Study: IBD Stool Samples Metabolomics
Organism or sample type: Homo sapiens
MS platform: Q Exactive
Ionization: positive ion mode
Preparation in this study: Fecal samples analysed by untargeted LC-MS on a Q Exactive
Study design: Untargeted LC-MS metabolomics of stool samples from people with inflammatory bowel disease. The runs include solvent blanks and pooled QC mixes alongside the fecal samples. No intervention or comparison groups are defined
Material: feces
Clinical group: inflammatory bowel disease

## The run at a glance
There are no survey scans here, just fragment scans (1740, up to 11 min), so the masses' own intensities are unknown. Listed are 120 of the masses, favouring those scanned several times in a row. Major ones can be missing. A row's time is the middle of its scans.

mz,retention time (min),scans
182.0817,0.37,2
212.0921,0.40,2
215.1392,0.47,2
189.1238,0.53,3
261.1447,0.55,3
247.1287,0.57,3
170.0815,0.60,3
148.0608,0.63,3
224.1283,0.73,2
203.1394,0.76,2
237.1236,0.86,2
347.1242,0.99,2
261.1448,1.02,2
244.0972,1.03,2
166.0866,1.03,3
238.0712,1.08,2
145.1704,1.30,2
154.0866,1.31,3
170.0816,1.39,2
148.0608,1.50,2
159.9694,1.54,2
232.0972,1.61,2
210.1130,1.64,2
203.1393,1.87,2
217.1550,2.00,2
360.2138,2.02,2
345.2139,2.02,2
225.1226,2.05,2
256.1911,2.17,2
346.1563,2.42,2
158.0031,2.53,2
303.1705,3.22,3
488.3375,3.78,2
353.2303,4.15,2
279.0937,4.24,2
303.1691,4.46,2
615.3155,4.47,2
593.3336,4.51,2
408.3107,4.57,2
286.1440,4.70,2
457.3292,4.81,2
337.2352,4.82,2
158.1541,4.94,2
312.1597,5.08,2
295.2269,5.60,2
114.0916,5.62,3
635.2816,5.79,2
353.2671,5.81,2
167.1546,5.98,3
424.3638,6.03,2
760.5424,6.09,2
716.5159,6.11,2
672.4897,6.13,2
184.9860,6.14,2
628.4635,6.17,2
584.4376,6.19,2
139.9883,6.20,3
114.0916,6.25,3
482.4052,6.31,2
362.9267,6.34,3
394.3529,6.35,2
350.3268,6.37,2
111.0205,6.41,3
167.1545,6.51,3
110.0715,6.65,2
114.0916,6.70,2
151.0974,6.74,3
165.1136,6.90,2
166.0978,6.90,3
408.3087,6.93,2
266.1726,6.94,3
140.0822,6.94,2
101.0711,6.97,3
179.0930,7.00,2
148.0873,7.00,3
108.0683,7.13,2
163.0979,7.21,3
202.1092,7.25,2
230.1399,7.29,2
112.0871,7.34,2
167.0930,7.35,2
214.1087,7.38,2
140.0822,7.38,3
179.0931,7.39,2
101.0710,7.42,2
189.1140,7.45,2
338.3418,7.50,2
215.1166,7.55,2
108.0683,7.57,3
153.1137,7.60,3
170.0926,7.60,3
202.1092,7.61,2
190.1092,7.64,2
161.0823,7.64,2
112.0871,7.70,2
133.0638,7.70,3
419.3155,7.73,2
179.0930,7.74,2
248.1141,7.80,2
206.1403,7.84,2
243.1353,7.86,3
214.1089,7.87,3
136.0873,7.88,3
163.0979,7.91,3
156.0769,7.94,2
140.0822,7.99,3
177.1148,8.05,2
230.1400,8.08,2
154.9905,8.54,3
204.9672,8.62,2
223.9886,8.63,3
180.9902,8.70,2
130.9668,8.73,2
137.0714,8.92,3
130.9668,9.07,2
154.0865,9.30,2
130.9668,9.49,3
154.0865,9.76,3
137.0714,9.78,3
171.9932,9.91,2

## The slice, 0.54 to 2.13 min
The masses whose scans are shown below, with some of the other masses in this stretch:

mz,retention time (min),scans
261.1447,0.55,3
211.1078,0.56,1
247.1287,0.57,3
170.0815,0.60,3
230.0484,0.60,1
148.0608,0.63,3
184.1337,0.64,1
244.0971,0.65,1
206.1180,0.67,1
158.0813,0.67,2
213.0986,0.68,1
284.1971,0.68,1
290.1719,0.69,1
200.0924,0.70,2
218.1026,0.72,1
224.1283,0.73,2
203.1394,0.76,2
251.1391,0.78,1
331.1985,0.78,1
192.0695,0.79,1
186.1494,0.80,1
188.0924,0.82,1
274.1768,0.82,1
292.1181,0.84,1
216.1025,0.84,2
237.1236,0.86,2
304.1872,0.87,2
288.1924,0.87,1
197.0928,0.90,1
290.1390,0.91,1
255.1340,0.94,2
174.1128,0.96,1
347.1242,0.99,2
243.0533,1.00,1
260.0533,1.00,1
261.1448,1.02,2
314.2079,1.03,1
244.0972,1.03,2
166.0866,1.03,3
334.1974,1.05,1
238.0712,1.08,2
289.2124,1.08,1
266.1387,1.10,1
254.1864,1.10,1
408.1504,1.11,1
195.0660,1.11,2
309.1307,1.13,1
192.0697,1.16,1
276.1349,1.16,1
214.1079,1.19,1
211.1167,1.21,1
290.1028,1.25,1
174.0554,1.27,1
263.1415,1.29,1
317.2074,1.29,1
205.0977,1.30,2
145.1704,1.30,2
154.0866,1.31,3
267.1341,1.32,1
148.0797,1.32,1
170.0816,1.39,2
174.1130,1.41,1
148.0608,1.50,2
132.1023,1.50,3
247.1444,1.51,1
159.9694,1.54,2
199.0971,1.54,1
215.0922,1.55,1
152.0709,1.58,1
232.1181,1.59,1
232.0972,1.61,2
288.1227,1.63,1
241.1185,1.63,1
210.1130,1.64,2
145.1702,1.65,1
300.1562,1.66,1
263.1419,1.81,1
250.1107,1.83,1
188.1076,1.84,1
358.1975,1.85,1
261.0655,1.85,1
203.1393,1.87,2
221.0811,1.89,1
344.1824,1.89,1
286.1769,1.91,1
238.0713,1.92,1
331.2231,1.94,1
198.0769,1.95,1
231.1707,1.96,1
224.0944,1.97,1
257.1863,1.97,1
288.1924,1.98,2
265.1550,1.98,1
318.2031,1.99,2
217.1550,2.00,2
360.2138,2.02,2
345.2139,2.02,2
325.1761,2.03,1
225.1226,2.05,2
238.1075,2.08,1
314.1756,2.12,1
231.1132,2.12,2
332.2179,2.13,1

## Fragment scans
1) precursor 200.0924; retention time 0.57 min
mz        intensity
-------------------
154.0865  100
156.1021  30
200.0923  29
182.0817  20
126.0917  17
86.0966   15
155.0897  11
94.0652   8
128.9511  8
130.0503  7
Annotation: Best ion formula, uncertain: C9H14NO4+.
Assigned peaks: m/z 200.0923 precursor | m/z 182.0817 C9H12NO3+ loss of H2O | m/z 156.1021 C8H14NO2+ loss of CO2 | m/z 154.0865 C8H12NO2+ loss of CH2O2 | m/z 130.0503 C5H8NO3+ loss of C4H6O | m/z 126.0917 C7H12NO+ loss of C2H2O3 | m/z 94.0652 C6H8N+ loss of C3H6O4 | m/z 86.0966 C5H12N+ loss of C4H2O4

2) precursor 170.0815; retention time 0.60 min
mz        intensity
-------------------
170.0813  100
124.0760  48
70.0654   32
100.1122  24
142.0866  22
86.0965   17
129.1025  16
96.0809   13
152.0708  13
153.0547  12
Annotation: Composition C8H12NO3+; not identified further.
Assigned peaks: m/z 170.0813 precursor | m/z 153.0547 C8H9O3+ loss of NH3 | m/z 152.0708 C8H10NO2+ loss of H2O | m/z 142.0866 C7H12NO2+ loss of CO | m/z 124.0760 C7H10NO+ loss of CH2O2 | m/z 96.0809 C6H10N+ loss of C2H2O3 | m/z 86.0965 C5H12N+ loss of C3O3 | m/z 70.0654 C4H8N+ loss of C4H4O3

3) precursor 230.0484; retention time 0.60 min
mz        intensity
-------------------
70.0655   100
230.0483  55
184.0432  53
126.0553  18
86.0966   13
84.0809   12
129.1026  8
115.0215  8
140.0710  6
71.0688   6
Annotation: Composition C9H12NO4S+; not identified further.
Assigned peaks: m/z 230.0483 precursor | m/z 184.0432 C8H10NO2S+ loss of CH2O2 | m/z 140.0710 C7H10NO2+ loss of C2H2O2S | m/z 126.0553 C6H8NO2+ loss of C3H4O2S | m/z 115.0215 C5H7OS+ loss of C4H5NO3 | m/z 84.0809 C5H10N+ loss of C4H2O4S | m/z 70.0655 C4H8N+ loss of C5H4O4S

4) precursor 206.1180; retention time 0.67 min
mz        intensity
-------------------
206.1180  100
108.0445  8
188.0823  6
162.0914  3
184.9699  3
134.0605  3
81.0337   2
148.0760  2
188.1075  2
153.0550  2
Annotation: Composition C12H16NO2+; not identified further.
Assigned peaks: m/z 206.1180 precursor | m/z 188.1075 C12H14NO+ loss of H2O | m/z 162.0914 C10H12NO+ loss of C2H4O | m/z 148.0760 C9H10NO+ loss of C3H6O | m/z 134.0605 C8H8NO+ loss of C4H8O | m/z 108.0445 C6H6NO+ loss of C6H10O | m/z 81.0337 C5H5O+ loss of C7H11NO
Chance of each structure for C12H17NO3 [M+H-H2O]+: Bucetin, CCOc1ccc(NC(=O)CC(C)O)cc1: 0.15 | not listed: 0.85

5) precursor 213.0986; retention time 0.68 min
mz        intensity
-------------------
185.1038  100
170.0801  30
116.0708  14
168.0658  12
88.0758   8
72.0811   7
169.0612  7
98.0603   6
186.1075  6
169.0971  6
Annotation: C8H13N4O3+; most likely C8H12N4O3 as [M+H]+. No structure assigned.
Assigned peaks: m/z 185.1038 C7H13N4O2+ loss of CO | m/z 170.0801 C6H10N4O2+• | m/z 169.0612 C7H9N2O3+ loss of CH4N2 | m/z 116.0708 C5H10NO2+ loss of C3H3N3O | m/z 98.0603 C5H8NO+ loss of C3H5N3O2 | m/z 88.0758 C4H10NO+ loss of C4H3N3O2 | m/z 72.0811 C4H10N+ loss of C4H3N3O3
Chance of each structure for C8H12N4O3 [M+H]+: CN(C=O)c1c(N)n(C)c(=O)n(C)c1=O: 0.48 | not listed: 0.52

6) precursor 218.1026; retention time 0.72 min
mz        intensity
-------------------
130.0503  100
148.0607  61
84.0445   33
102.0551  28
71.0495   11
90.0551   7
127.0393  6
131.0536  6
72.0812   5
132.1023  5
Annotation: [M+H]+ of C9H15NO5; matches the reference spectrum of CCCC(=O)NC(CCC(=O)O)C(=O)O.
Assigned peaks: m/z 148.0607 C5H10NO4+ from *NC(CCC(=O)O)C(=O)O | m/z 132.1023 C6H14NO2+ loss of C3H2O3 | m/z 130.0503 C5H8NO3+ loss of C4H8O2 | m/z 102.0551 C4H8NO2+ loss of C5H8O3 | m/z 84.0445 C4H6NO+ loss of C5H10O4 | m/z 72.0812 C4H10N+ loss of C5H6O5 | m/z 71.0495 C4H7O+ from *C(=O)CCC

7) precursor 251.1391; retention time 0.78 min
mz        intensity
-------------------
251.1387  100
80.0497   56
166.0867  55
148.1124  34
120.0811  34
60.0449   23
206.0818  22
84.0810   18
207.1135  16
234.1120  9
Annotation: Composition C13H19N2O3+; not identified further.
Assigned peaks: m/z 251.1387 precursor | m/z 234.1120 C13H16NO3+ loss of NH3 | m/z 207.1135 C11H15N2O2+ loss of C2H4O | m/z 206.0818 C11H12NO3+ loss of C2H7N | m/z 166.0867 C9H12NO2+ loss of C4H7NO | m/z 148.1124 C10H14N+ loss of C3H5NO3 | m/z 120.0811 C8H10N+ loss of C5H9NO3 | m/z 84.0810 C5H10N+ loss of C8H9NO3 | m/z 80.0497 C5H6N+ loss of C8H13NO3 | m/z 60.0449 C2H6NO+ loss of C11H13NO2

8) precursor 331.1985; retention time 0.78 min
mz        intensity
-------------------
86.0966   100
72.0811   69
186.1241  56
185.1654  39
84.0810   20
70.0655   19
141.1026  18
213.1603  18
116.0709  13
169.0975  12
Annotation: C14H27N4O5+; most likely C14H26N4O5 as [M+H]+. No structure assigned.
Assigned peaks: m/z 213.1603 C11H21N2O2+ loss of C3H6N2O3 | m/z 186.1241 C8H16N3O2+ loss of C6H11NO3 | m/z 185.1654 C10H21N2O+ loss of C4H6N2O4 | m/z 169.0975 C8H13N2O2+ loss of C6H14N2O3 | m/z 141.1026 C7H13N2O+ loss of C7H14N2O4 | m/z 116.0709 C5H10NO2+ | m/z 86.0966 C5H12N+ | m/z 84.0810 C5H10N+ | m/z 72.0811 C4H10N+ | m/z 70.0655 C4H8N+

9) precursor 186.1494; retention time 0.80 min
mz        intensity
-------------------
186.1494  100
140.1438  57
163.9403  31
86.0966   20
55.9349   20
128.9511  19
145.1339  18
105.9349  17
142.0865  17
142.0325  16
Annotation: C10H20NO2+; most likely C10H19NO2 as [M+H]+. No structure assigned.

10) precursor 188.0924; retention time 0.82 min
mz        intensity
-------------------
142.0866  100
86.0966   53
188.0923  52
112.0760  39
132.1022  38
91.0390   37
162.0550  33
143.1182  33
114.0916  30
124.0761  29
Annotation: Composition C8H14NO4+; not identified further.
Assigned peaks: m/z 188.0923 precursor | m/z 142.0866 C7H12NO2+ loss of CH2O2 | m/z 132.1022 C6H14NO2+ loss of C2O2 | m/z 124.0761 C7H10NO+ loss of CH2O2 + H2O | m/z 114.0916 C6H12NO+ loss of C2H2O3 | m/z 112.0760 C6H10NO+ loss of C2H4O3 | m/z 91.0390 C3H7O3+ loss of C5H7NO | m/z 86.0966 C5H12N+ loss of C3H2O4

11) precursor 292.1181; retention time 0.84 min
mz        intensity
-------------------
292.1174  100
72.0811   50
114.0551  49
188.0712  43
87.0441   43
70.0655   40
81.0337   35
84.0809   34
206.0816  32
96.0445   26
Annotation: Best ion formula, uncertain: C15H18NO5+.
Assigned peaks: m/z 292.1174 precursor | m/z 206.0816 C11H12NO3+ loss of C4H6O2 | m/z 188.0712 C11H10NO2+ loss of C4H8O3 | m/z 114.0551 C5H8NO2+ loss of C10H10O3 | m/z 96.0445 C5H6NO+ loss of C10H12O4 | m/z 87.0441 C4H7O2+ | m/z 84.0809 C5H10N+ | m/z 81.0337 C5H5O+ | m/z 72.0811 C4H10N+ | m/z 70.0655 C4H8N+

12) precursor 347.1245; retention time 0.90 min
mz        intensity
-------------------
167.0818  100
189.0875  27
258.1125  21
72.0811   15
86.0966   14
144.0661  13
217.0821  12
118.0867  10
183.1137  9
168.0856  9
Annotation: C17H19N2O6+; most likely C17H18N2O6 as [M+H]+. No structure assigned.
Assigned peaks: m/z 258.1125 C15H16NO3+ loss of C2H3NO3 | m/z 217.0821 C8H13N2O5+ loss of C9H6O | m/z 189.0875 C7H13N2O4+ loss of C10H6O2 | m/z 183.1137 C9H15N2O2+ loss of C8H4O4 | m/z 167.0818 C8H11N2O2+ loss of C9H8O4 | m/z 144.0661 C6H10NO3+ | m/z 118.0867 C5H12NO2+ | m/z 86.0966 C5H12N+ | m/z 72.0811 C4H10N+

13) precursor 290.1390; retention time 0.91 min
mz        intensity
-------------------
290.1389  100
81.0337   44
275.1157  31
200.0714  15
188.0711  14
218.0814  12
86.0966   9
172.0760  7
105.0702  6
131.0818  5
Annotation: Composition C16H20NO4+; not identified further.
Assigned peaks: m/z 290.1389 precursor | m/z 275.1157 C15H17NO4+• | m/z 218.0814 C12H12NO3+ loss of C4H8O | m/z 200.0714 C12H10NO2+ loss of C4H10O2 | m/z 188.0711 C11H10NO2+ loss of C5H10O2 | m/z 172.0760 C11H10NO+ loss of C5H10O3 | m/z 105.0702 C8H9+ loss of C8H11NO4 | m/z 86.0966 C5H12N+ | m/z 81.0337 C5H5O+

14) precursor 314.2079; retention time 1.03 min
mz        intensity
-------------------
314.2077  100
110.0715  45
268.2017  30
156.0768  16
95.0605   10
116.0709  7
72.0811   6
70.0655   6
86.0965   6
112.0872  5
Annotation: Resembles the [M+H]+ spectrum of a known compound (CCCCCCCCC(=O)NC(Cc1c[nH]cn1)C(=O)O, m/z 296.1969); the precursor differs by +H2O. Ion formula C15H28N3O4+. Suggests water added: a hydrated form, or a less dehydrated ion of the same compound. Treat the relationship as a lead only.
Assigned peaks: m/z 314.2077 precursor | m/z 268.2017 C14H26N3O2+ loss of CH2O2 | m/z 156.0768 C6H10N3O2+ loss of C9H18O2 | m/z 116.0709 C5H10NO2+ loss of C10H18N2O2 | m/z 112.0872 C5H10N3+ | m/z 110.0715 C5H8N3+ | m/z 95.0605 C5H7N2+ | m/z 86.0965 C5H12N+ | m/z 72.0811 C4H10N+ | m/z 70.0655 C4H8N+

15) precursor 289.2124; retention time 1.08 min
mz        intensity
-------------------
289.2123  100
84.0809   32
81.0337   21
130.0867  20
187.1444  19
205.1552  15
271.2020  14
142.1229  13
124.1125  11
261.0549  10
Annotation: C14H29N2O4+; most likely C14H28N2O4 as [M+H]+. No structure assigned.
Assigned peaks: m/z 289.2123 precursor | m/z 271.2020 C14H27N2O3+ loss of H2O | m/z 205.1552 C9H21N2O3+ loss of C5H8O | m/z 187.1444 C9H19N2O2+ loss of C5H10O2 | m/z 142.1229 C8H16NO+ loss of C6H13NO3 | m/z 130.0867 C6H12NO2+ loss of C8H17NO2 | m/z 124.1125 C8H14N+ loss of C6H15NO4 | m/z 84.0809 C5H10N+ | m/z 81.0337 C5H5O+

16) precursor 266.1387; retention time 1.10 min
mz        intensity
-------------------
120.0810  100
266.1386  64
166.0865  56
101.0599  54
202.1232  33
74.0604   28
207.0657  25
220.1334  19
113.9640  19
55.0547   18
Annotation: Composition C14H20NO4+; not identified further.
Assigned peaks: m/z 266.1386 precursor | m/z 220.1334 C13H18NO2+ loss of CH2O2 | m/z 207.0657 C11H11O4+ loss of C3H9N | m/z 202.1232 C13H16NO+ loss of CH2O2 + H2O | m/z 166.0865 C9H12NO2+ loss of C5H8O2 | m/z 120.0810 C8H10N+ loss of C6H10O4 | m/z 101.0599 C5H9O2+ loss of C9H11NO2 | m/z 74.0604 C3H8NO+ loss of C11H12O3 | m/z 55.0547 C4H7+

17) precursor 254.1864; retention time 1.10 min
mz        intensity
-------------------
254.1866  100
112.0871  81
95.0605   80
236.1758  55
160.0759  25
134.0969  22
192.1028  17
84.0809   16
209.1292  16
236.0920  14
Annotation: C13H24N3O2+; most likely C13H23N3O2 as [M+H]+. No structure assigned.
Assigned peaks: m/z 254.1866 precursor | m/z 236.1758 C13H22N3O+ loss of H2O | m/z 209.1292 C11H17N2O2+ loss of C2H7N | m/z 134.0969 C9H12N+ loss of C4H12N2O2 | m/z 112.0871 C5H10N3+ loss of C8H14O2 | m/z 95.0605 C5H7N2+ loss of C8H17NO2 | m/z 84.0809 C5H10N+ loss of C8H14N2O2

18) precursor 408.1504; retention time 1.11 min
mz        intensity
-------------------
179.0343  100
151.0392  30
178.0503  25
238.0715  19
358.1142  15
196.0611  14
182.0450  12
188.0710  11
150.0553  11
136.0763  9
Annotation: Composition C16H26NO11+; not identified further.
Assigned peaks: m/z 358.1142 C15H20NO9+ | m/z 196.0611 C9H10NO4+ | m/z 188.0710 C11H10NO2+ | m/z 182.0450 C8H8NO4+ | m/z 179.0343 C9H7O4+ | m/z 178.0503 C9H8NO3+ | m/z 151.0392 C8H7O3+ | m/z 150.0553 C8H8NO2+ | m/z 136.0763 C8H10NO+

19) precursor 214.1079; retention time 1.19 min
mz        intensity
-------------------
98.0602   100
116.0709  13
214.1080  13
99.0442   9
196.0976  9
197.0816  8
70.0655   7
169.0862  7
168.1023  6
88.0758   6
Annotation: Composition C10H16NO4+; not identified further.
Assigned peaks: m/z 214.1080 precursor | m/z 197.0816 C10H13O4+ loss of NH3 | m/z 196.0976 C10H14NO3+ loss of H2O | m/z 169.0862 C9H13O3+ loss of CH3NO | m/z 168.1023 C9H14NO2+ loss of CH2O2 | m/z 116.0709 C5H10NO2+ loss of C5H6O2 | m/z 99.0442 C5H7O2+ loss of C5H9NO2 | m/z 98.0602 C5H8NO+ loss of C5H8O3 | m/z 88.0758 C4H10NO+ loss of C6H6O3 | m/z 70.0655 C4H8N+ loss of C6H8O4

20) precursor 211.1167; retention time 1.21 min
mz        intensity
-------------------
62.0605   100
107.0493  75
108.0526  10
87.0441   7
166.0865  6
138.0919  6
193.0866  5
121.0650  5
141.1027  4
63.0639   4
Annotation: C11H16NO3+; most likely C11H15NO3 as [M+H]+. No structure assigned. What was isolated is the M+1 isotope of that ion.

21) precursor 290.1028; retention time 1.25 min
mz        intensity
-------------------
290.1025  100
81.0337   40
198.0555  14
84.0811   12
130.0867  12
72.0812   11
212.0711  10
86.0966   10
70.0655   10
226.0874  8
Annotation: Best ion formula, uncertain: C15H16NO5+.
Assigned peaks: m/z 290.1025 precursor | m/z 226.0874 C14H12NO2+ loss of CH2O2 + H2O | m/z 212.0711 C13H10NO2+ loss of C2H6O3 | m/z 198.0555 C12H8NO2+ loss of C3H8O3 | m/z 84.0811 C5H10N+ | m/z 81.0337 C5H5O+ | m/z 72.0812 C4H10N+ | m/z 70.0655 C4H8N+
Chance of each structure for C15H15NO5 [M+H]+: COC(=O)C1C2C=CC3(CN(Cc4ccco4)C(=O)C13)O2: 0.13 | not listed: 0.87

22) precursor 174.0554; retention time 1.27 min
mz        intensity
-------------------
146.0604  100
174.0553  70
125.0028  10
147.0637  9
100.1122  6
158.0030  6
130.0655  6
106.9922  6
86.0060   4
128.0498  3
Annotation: C10H8NO2+; most likely C10H7NO2 as [M+H]+. No structure assigned.
Assigned peaks: m/z 174.0553 precursor | m/z 146.0604 C9H8NO+ loss of CO | m/z 130.0655 C9H8N+ loss of CO2
Chance of each structure for C10H7NO2 [M+H]+: 2-quinolinecarboxylic acid, O=C(O)c1ccc2ccccc2n1: 0.21 | not listed: 0.79

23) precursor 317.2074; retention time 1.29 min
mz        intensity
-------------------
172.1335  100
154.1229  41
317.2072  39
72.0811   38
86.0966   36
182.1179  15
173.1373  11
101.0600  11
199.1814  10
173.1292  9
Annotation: C15H29N2O5+; most likely C15H28N2O5 as [M+H]+. No structure assigned.
Assigned peaks: m/z 317.2072 precursor | m/z 199.1814 C11H23N2O+ loss of C4H6O4 | m/z 182.1179 C10H16NO2+ loss of C5H13NO3 | m/z 173.1292 C8H17N2O2+ loss of C7H12O3 | m/z 172.1335 C9H18NO2+ loss of C6H11NO3 | m/z 154.1229 C9H16NO+ loss of C6H13NO4 | m/z 101.0600 C5H9O2+ | m/z 86.0966 C5H12N+ | m/z 72.0811 C4H10N+
Chance of each structure for C15H28N2O5 [M+H]+: CCC(O)CC(=O)NC(C(=O)NC(C(=O)O)C(C)C)C(C)C (in silico): 0.12 | not listed: 0.88

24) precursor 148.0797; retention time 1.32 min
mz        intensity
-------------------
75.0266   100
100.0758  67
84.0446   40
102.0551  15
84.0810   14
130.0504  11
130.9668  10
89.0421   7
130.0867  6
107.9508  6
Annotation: C6H14NOS+; most likely C6H13NOS as [M+H]+. No structure assigned.
Assigned peaks: m/z 100.0758 C5H10NO+ loss of CH4S | m/z 89.0421 C4H9S+ loss of C2H5NO | m/z 84.0810 C5H10N+ loss of CH4OS | m/z 84.0446 C4H6NO+ | m/z 75.0266 C3H7S+ loss of C3H7NO
Chance of each structure for C6H13NOS [M+H]+: N-(2-methylsulfanylethyl)propanamide, CCC(=O)NCCSC (in silico): 0.22 | not listed: 0.78

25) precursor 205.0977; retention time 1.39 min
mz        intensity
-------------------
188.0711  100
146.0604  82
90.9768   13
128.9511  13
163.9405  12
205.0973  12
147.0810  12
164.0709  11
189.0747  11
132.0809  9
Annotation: C11H13N2O2+; most likely C11H12N2O2 as [M+H]+. No structure assigned.
Assigned peaks: m/z 205.0973 precursor | m/z 188.0711 C11H10NO2+ loss of NH3 | m/z 164.0709 C9H10NO2+ loss of C2H3N | m/z 147.0810 C10H11O+ loss of CH2N2O | m/z 146.0604 C9H8NO+ loss of C2H5NO | m/z 132.0809 C9H10N+ loss of C2H3NO2
Chance of each structure for C11H12N2O2 [M+H]+: Tryptophan, NC(Cc1c[nH]c2ccccc12)C(=O)O: 0.26 | not listed: 0.74

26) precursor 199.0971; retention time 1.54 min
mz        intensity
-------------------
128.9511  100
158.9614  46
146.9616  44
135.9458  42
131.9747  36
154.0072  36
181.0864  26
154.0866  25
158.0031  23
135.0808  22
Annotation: Best ion formula, uncertain: C10H15O4+. This scan alone may not settle the call. Some main peaks are unassigned, so the spectrum may be mixed.

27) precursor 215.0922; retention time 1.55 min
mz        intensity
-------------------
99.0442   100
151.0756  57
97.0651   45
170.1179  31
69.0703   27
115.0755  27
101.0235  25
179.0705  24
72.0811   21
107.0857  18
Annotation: Precursor loses 2 H2O to 179.0705, CH2O2 + H2O to 151.0756. Fragments with one fitting formula: 115.0755 C6H11O2+, 107.0857 C8H11+, 101.0235 C4H5O3+, 99.0442 C5H7O2+, 97.0651 C6H9O+, 72.0811 C4H10N+, 69.0703 C5H9+.

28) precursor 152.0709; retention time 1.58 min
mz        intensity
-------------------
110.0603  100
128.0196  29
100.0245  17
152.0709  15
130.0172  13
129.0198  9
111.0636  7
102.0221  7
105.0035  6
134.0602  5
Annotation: Best structure, with high confidence: Acetaminophen, CC(=O)Nc1ccc(O)cc1 (C8H9NO2, [M+H]+).
Assigned peaks: m/z 152.0709 precursor | m/z 134.0602 C8H8NO+ loss of H2O | m/z 110.0603 C6H8NO+ loss of C2H2O
Chance of each structure for C8H9NO2 [M+H]+: Acetaminophen, CC(=O)Nc1ccc(O)cc1: 0.92 | not listed: 0.08

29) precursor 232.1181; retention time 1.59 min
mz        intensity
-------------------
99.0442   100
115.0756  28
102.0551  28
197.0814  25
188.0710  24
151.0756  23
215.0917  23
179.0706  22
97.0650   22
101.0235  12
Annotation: Composition C10H18NO5+; not identified further.
Assigned peaks: m/z 215.0917 C10H15O5+ loss of NH3 | m/z 197.0814 C10H13O4+ loss of H2O + NH3 | m/z 179.0706 C10H11O3+ loss of 2 H2O + NH3 | m/z 151.0756 C9H11O2+ | m/z 115.0756 C6H11O2+ loss of C4H7NO3 | m/z 101.0235 C4H5O3+ loss of C6H13NO2 | m/z 99.0442 C5H7O2+ loss of C5H11NO3 | m/z 97.0650 C6H9O+ loss of C4H9NO4

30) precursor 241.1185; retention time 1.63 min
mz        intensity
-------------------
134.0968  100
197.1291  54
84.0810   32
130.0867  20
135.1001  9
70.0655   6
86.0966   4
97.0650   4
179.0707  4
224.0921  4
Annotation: C11H17N2O4+; most likely C11H16N2O4 as [M+H]+. No structure assigned.
Assigned peaks: m/z 197.1291 C10H17N2O2+ loss of CO2 | m/z 134.0968 C9H12N+ loss of C2H5NO4 | m/z 130.0867 C6H12NO2+ loss of C5H5NO2 | m/z 86.0966 C5H12N+ loss of C6H5NO4 | m/z 84.0810 C5H10N+ loss of C6H7NO4 | m/z 70.0655 C4H8N+ loss of C7H9NO4
Chance of each structure for C11H16N2O4 [M+H]+: NC(CCCCn1cccc1C(=O)O)C(=O)O (in silico): 0.12 | not listed: 0.88

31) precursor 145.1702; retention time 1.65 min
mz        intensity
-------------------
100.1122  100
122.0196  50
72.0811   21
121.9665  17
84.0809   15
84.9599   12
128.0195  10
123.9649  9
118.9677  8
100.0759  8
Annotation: C8H21N2+; most likely C8H20N2 as [M+H]+. No structure assigned.
Assigned peaks: m/z 100.1122 C6H14N+ loss of C2H7N | m/z 72.0811 C4H10N+ loss of C4H11N

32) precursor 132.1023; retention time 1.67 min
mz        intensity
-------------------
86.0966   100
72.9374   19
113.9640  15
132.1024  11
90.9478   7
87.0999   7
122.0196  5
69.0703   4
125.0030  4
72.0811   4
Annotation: C6H14NO2+; most likely C6H13NO2 as [M+H]+. No structure assigned.
Assigned peaks: m/z 132.1024 precursor | m/z 86.0966 C5H12N+ loss of CH2O2 | m/z 72.0811 C4H10N+ loss of C2H4O2 | m/z 69.0703 C5H9+ loss of CH5NO2
Chance of each structure for C6H13NO2 [M+H]+: Leucine, CC(C)CC(N)C(=O)O: 0.29 | Isoleucine, CCC(C)C(N)C(=O)O: 0.12 | Norleucine, CCCCC(N)C(=O)O: 0.05 | not listed: 0.54

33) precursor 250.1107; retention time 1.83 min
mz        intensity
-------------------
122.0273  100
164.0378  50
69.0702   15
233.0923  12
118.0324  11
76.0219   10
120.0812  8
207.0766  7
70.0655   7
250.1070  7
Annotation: C10H20NO4S+; most likely C10H19NO4S as [M+H]+. No structure assigned.
Assigned peaks: m/z 164.0378 C5H10NO3S+ loss of C5H10O | m/z 122.0273 C3H8NO2S+ loss of C7H12O2 | m/z 120.0812 C8H10N+ | m/z 118.0324 C4H8NOS+ loss of C6H12O3 | m/z 76.0219 C2H6NS+ loss of C8H14O4 | m/z 70.0655 C4H8N+ loss of C6H12O4S | m/z 69.0702 C5H9+ loss of C5H11NO4S
Chance of each structure for C10H19NO4S [M+H]+: N-acetylfelinine*, CC(=O)NC(CSC(C)(C)CCO)C(=O)O: 0.17 | CC(=O)NC(CSCCC(C)(C)O)C(=O)O: 0.04 | not listed: 0.79

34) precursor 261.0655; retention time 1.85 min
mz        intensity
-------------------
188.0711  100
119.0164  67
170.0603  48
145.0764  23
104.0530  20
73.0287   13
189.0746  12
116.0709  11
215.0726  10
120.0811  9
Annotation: Fragments with one fitting formula: 120.0811 C8H10N+, 116.0709 C5H10NO2+, 73.0287 C3H5O2+.

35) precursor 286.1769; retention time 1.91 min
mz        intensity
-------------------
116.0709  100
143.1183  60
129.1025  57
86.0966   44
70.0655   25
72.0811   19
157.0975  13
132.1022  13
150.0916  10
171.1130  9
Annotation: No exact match. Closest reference: Leucylproline, CC(C)CC(N)C(=O)N1CCCC1C(=O)O ([M+H]+ 229.1547), shifted by +57.0215 (+C2H3NO). Ion C13H24N3O4+, neutral C13H23N3O4. The formula is firmer than the structure.
Assigned peaks: m/z 150.0916 C9H12NO+ loss of C4H12N2O3 | m/z 143.1183 C7H15N2O+ loss of C6H9NO3 | m/z 132.1022 C6H14NO2+ loss of C7H10N2O2 | m/z 129.1025 C6H13N2O+ loss of C7H11NO3 | m/z 116.0709 C5H10NO2+ loss of C8H14N2O2 | m/z 86.0966 C5H12N+ | m/z 72.0811 C4H10N+ | m/z 70.0655 C4H8N+

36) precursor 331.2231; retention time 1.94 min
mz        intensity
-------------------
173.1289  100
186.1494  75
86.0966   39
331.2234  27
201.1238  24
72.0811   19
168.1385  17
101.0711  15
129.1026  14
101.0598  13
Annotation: C16H31N2O5+; most likely C16H30N2O5 as [M+H]+. No structure assigned.
Assigned peaks: m/z 331.2234 precursor | m/z 201.1238 C9H17N2O3+ loss of C7H14O2 | m/z 186.1494 C10H20NO2+ loss of C6H11NO3 | m/z 173.1289 C8H17N2O2+ loss of C8H14O3 | m/z 168.1385 C10H18NO+ loss of C6H13NO4 | m/z 129.1026 C6H13N2O+ | m/z 101.0711 C4H9N2O+ | m/z 101.0598 C5H9O2+ | m/z 86.0966 C5H12N+ | m/z 72.0811 C4H10N+

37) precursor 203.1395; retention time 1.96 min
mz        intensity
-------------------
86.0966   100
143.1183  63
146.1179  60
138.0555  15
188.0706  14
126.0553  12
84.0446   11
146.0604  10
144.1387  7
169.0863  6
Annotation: C9H19N2O3+; most likely C9H18N2O3 as [M+H]+. No structure assigned.
Assigned peaks: m/z 146.1179 C7H16NO2+ loss of C2H3NO | m/z 144.1387 C8H18NO+ loss of CHNO2 | m/z 143.1183 C7H15N2O+ loss of C2H4O2 | m/z 126.0553 C6H8NO2+ | m/z 86.0966 C5H12N+ loss of C4H7NO3 | m/z 84.0446 C4H6NO+ loss of C5H13NO2
Chance of each structure for C9H18N2O3 [M+H]+: methyl (2S)-2-[(2-aminoacetyl)amino]-4-methylpentanoate, COC(=O)C(CC(C)C)NC(=O)CN: 0.14 | methyl (2S,3S)-2-[(2-aminoacetyl)amino]-3-methylpentanoate, CCC(C)C(NC(=O)CN)C(=O)OC: 0.06 | not listed: 0.80

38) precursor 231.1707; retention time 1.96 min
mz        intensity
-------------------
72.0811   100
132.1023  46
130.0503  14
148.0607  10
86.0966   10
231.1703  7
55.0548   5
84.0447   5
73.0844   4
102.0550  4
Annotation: C11H23N2O3+; most likely C11H22N2O3 as [M+H]+. No structure assigned.
Assigned peaks: m/z 231.1703 precursor | m/z 132.1023 C6H14NO2+ loss of C5H9NO | m/z 130.0503 C5H8NO3+ loss of C6H15N | m/z 86.0966 C5H12N+ loss of C6H11NO3 | m/z 84.0447 C4H6NO+ loss of C7H17NO2 | m/z 72.0811 C4H10N+ loss of C7H13NO3 | m/z 55.0548 C4H7+ loss of C7H16N2O3
Chance of each structure for C11H22N2O3 [M+H]+: Valylleucine, CC(C)CC(NC(=O)C(N)C(C)C)C(=O)O: 0.08 | ValylIsoleucine, CCC(C)C(NC(=O)C(N)C(C)C)C(=O)O: 0.05 | not listed: 0.87

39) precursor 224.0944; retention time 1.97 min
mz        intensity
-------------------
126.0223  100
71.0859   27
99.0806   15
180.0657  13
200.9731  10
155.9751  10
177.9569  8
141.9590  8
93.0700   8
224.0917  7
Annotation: C8H18NO4S+; most likely C8H17NO4S as [M+H]+. No structure assigned.
Assigned peaks: m/z 126.0223 C2H8NO3S+ loss of C6H10O | m/z 99.0806 C6H11O+ loss of C2H7NO3S | m/z 93.0700 C7H9+ | m/z 71.0859 C5H11+ loss of C3H7NO4S

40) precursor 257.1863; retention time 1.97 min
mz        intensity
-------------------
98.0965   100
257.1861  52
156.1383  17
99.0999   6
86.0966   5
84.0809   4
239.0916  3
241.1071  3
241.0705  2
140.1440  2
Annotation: C13H25N2O3+; most likely C13H24N2O3 as [M+H]+. No structure assigned.
Assigned peaks: m/z 257.1861 precursor | m/z 156.1383 C9H18NO+ loss of C4H7NO2 | m/z 98.0965 C6H12N+ loss of C7H13NO3 | m/z 86.0966 C5H12N+ loss of C8H13NO3 | m/z 84.0809 C5H10N+ loss of C8H15NO3

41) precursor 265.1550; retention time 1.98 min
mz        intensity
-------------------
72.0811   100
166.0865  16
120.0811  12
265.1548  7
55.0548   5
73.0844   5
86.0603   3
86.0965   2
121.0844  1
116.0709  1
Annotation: Putatively Valylphenylalanine (C14H20N2O3, [M+H]+): CC(C)C(N)C(=O)NC(Cc1ccccc1)C(=O)O.
Assigned peaks: m/z 265.1548 precursor | m/z 166.0865 C9H12NO2+ from *NC(Cc1ccccc1)C(=O)O | m/z 120.0811 C8H10N+ phenylalanine immonium | m/z 116.0709 C5H10NO2+ loss of C9H11NO | m/z 86.0965 C5H12N+ loss of C9H9NO3 | m/z 72.0811 C4H10N+ valine immonium | m/z 55.0548 C4H7+

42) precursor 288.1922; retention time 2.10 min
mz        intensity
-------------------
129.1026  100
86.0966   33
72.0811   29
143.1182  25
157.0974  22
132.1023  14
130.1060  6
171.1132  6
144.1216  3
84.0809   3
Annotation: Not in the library, but it fragments like ValylIsoleucine (CCC(C)C(NC(=O)C(N)C(C)C)C(=O)O) offset by +57.0215 = +C2H3NO. Likely C13H25N3O4, observed as [M+H]+. The scaffold is a hypothesis.
Assigned peaks: m/z 143.1182 C7H15N2O+ loss of C6H11NO3 | m/z 132.1023 C6H14NO2+ loss of C7H12N2O2 | m/z 129.1026 C6H13N2O+ loss of C7H13NO3 | m/z 86.0966 C5H12N+ | m/z 84.0809 C5H10N+ | m/z 72.0811 C4H10N+

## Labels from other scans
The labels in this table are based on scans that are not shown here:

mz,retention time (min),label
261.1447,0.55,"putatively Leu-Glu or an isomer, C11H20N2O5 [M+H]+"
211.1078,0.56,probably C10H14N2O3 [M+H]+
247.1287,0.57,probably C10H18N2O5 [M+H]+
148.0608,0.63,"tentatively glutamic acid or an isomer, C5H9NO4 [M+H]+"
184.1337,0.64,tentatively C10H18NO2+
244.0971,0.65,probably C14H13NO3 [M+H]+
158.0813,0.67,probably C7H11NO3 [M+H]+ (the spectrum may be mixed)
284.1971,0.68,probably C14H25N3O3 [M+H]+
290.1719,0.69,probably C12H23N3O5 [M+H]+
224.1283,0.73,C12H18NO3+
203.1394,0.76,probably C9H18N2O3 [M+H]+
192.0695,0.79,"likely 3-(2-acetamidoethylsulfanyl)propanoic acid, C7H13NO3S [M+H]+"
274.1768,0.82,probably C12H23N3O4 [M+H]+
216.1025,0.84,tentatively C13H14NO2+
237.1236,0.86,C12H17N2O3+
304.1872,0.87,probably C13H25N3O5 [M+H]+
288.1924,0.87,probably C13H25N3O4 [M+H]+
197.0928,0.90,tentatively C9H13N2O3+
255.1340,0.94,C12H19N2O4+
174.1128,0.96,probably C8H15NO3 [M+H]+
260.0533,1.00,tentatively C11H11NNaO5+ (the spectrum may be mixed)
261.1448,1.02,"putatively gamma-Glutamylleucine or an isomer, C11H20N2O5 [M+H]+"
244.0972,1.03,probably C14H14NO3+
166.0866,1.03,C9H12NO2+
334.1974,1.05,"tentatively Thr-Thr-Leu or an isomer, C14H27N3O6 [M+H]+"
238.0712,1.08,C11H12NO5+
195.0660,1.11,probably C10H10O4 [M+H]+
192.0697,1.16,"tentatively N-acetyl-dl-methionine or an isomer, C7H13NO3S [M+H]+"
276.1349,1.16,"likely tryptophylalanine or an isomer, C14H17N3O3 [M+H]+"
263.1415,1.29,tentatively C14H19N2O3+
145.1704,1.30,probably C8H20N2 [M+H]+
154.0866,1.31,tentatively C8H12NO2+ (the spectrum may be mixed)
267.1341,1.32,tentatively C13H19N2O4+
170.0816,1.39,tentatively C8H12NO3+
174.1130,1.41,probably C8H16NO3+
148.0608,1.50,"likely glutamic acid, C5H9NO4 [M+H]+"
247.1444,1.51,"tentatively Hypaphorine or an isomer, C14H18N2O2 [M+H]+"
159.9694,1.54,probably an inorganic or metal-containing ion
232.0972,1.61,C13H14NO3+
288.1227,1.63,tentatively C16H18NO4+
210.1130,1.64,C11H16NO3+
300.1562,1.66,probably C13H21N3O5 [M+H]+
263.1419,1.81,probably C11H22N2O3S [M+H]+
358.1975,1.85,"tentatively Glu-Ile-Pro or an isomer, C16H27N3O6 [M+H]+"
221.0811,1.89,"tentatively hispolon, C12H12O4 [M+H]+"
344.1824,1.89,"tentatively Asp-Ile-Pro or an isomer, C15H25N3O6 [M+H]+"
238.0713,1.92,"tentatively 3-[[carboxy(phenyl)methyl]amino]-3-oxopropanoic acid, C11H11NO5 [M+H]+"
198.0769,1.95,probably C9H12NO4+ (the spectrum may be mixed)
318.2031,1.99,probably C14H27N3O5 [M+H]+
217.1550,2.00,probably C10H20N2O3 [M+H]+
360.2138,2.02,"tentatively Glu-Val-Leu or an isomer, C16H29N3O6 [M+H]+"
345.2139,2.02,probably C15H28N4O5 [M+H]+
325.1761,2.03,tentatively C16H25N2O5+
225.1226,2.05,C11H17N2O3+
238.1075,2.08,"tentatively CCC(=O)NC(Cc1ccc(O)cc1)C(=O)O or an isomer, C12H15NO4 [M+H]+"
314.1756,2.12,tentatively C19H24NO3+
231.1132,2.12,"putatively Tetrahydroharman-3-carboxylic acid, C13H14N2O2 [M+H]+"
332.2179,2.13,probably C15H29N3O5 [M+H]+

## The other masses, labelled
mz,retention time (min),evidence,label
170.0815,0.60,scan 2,C8H12NO3+
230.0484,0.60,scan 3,C9H12NO4S+
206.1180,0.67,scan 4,C12H16NO2+
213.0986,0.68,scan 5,probably C8H12N4O3 [M+H]+
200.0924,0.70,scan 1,tentatively C9H14NO4+
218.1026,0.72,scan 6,"putatively CCCC(=O)NC(CCC(=O)O)C(=O)O, C9H15NO5 [M+H]+"
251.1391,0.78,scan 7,C13H19N2O3+
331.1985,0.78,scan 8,probably C14H26N4O5 [M+H]+
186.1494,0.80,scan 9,probably C10H19NO2 [M+H]+
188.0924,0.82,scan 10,C8H14NO4+
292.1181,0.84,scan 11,tentatively C15H18NO5+
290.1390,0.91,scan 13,C16H20NO4+
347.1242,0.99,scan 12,probably C17H18N2O6 [M+H]+
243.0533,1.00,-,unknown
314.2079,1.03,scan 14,C15H28N3O4+
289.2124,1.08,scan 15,probably C14H28N2O4 [M+H]+
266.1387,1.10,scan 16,C14H20NO4+
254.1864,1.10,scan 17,probably C13H23N3O2 [M+H]+
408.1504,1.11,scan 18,C16H26NO11+
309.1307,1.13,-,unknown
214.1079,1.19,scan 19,C10H16NO4+
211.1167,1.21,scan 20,perhaps an isotope peak of C11H16NO3+
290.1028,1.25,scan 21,tentatively C15H16NO5+
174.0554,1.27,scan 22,probably C10H7NO2 [M+H]+
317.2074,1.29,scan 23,probably C15H28N2O5 [M+H]+
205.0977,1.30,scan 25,probably C11H12N2O2 [M+H]+
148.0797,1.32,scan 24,probably C6H13NOS [M+H]+
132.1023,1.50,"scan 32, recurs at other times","probably C6H13NO2 [M+H]+ (perhaps background, or a peak's tail)"
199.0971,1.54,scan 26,tentatively C10H15O4+ (the spectrum may be mixed)
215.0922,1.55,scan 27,unknown
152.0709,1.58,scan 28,"Acetaminophen, C8H9NO2 [M+H]+"
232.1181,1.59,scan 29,C10H18NO5+
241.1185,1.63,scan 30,probably C11H16N2O4 [M+H]+
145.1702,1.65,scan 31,probably C8H20N2 [M+H]+
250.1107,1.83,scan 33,probably C10H19NO4S [M+H]+
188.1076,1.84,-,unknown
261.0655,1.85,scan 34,unknown
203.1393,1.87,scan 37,probably C9H18N2O3 [M+H]+
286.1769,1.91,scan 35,probably C13H23N3O4 [M+H]+
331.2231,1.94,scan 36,probably C16H30N2O5 [M+H]+
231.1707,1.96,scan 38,probably C11H22N2O3 [M+H]+
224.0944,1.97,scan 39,probably C8H17NO4S [M+H]+
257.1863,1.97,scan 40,probably C13H24N2O3 [M+H]+
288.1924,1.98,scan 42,probably C13H25N3O4 [M+H]+
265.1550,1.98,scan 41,"putatively Valylphenylalanine, C14H20N2O3 [M+H]+"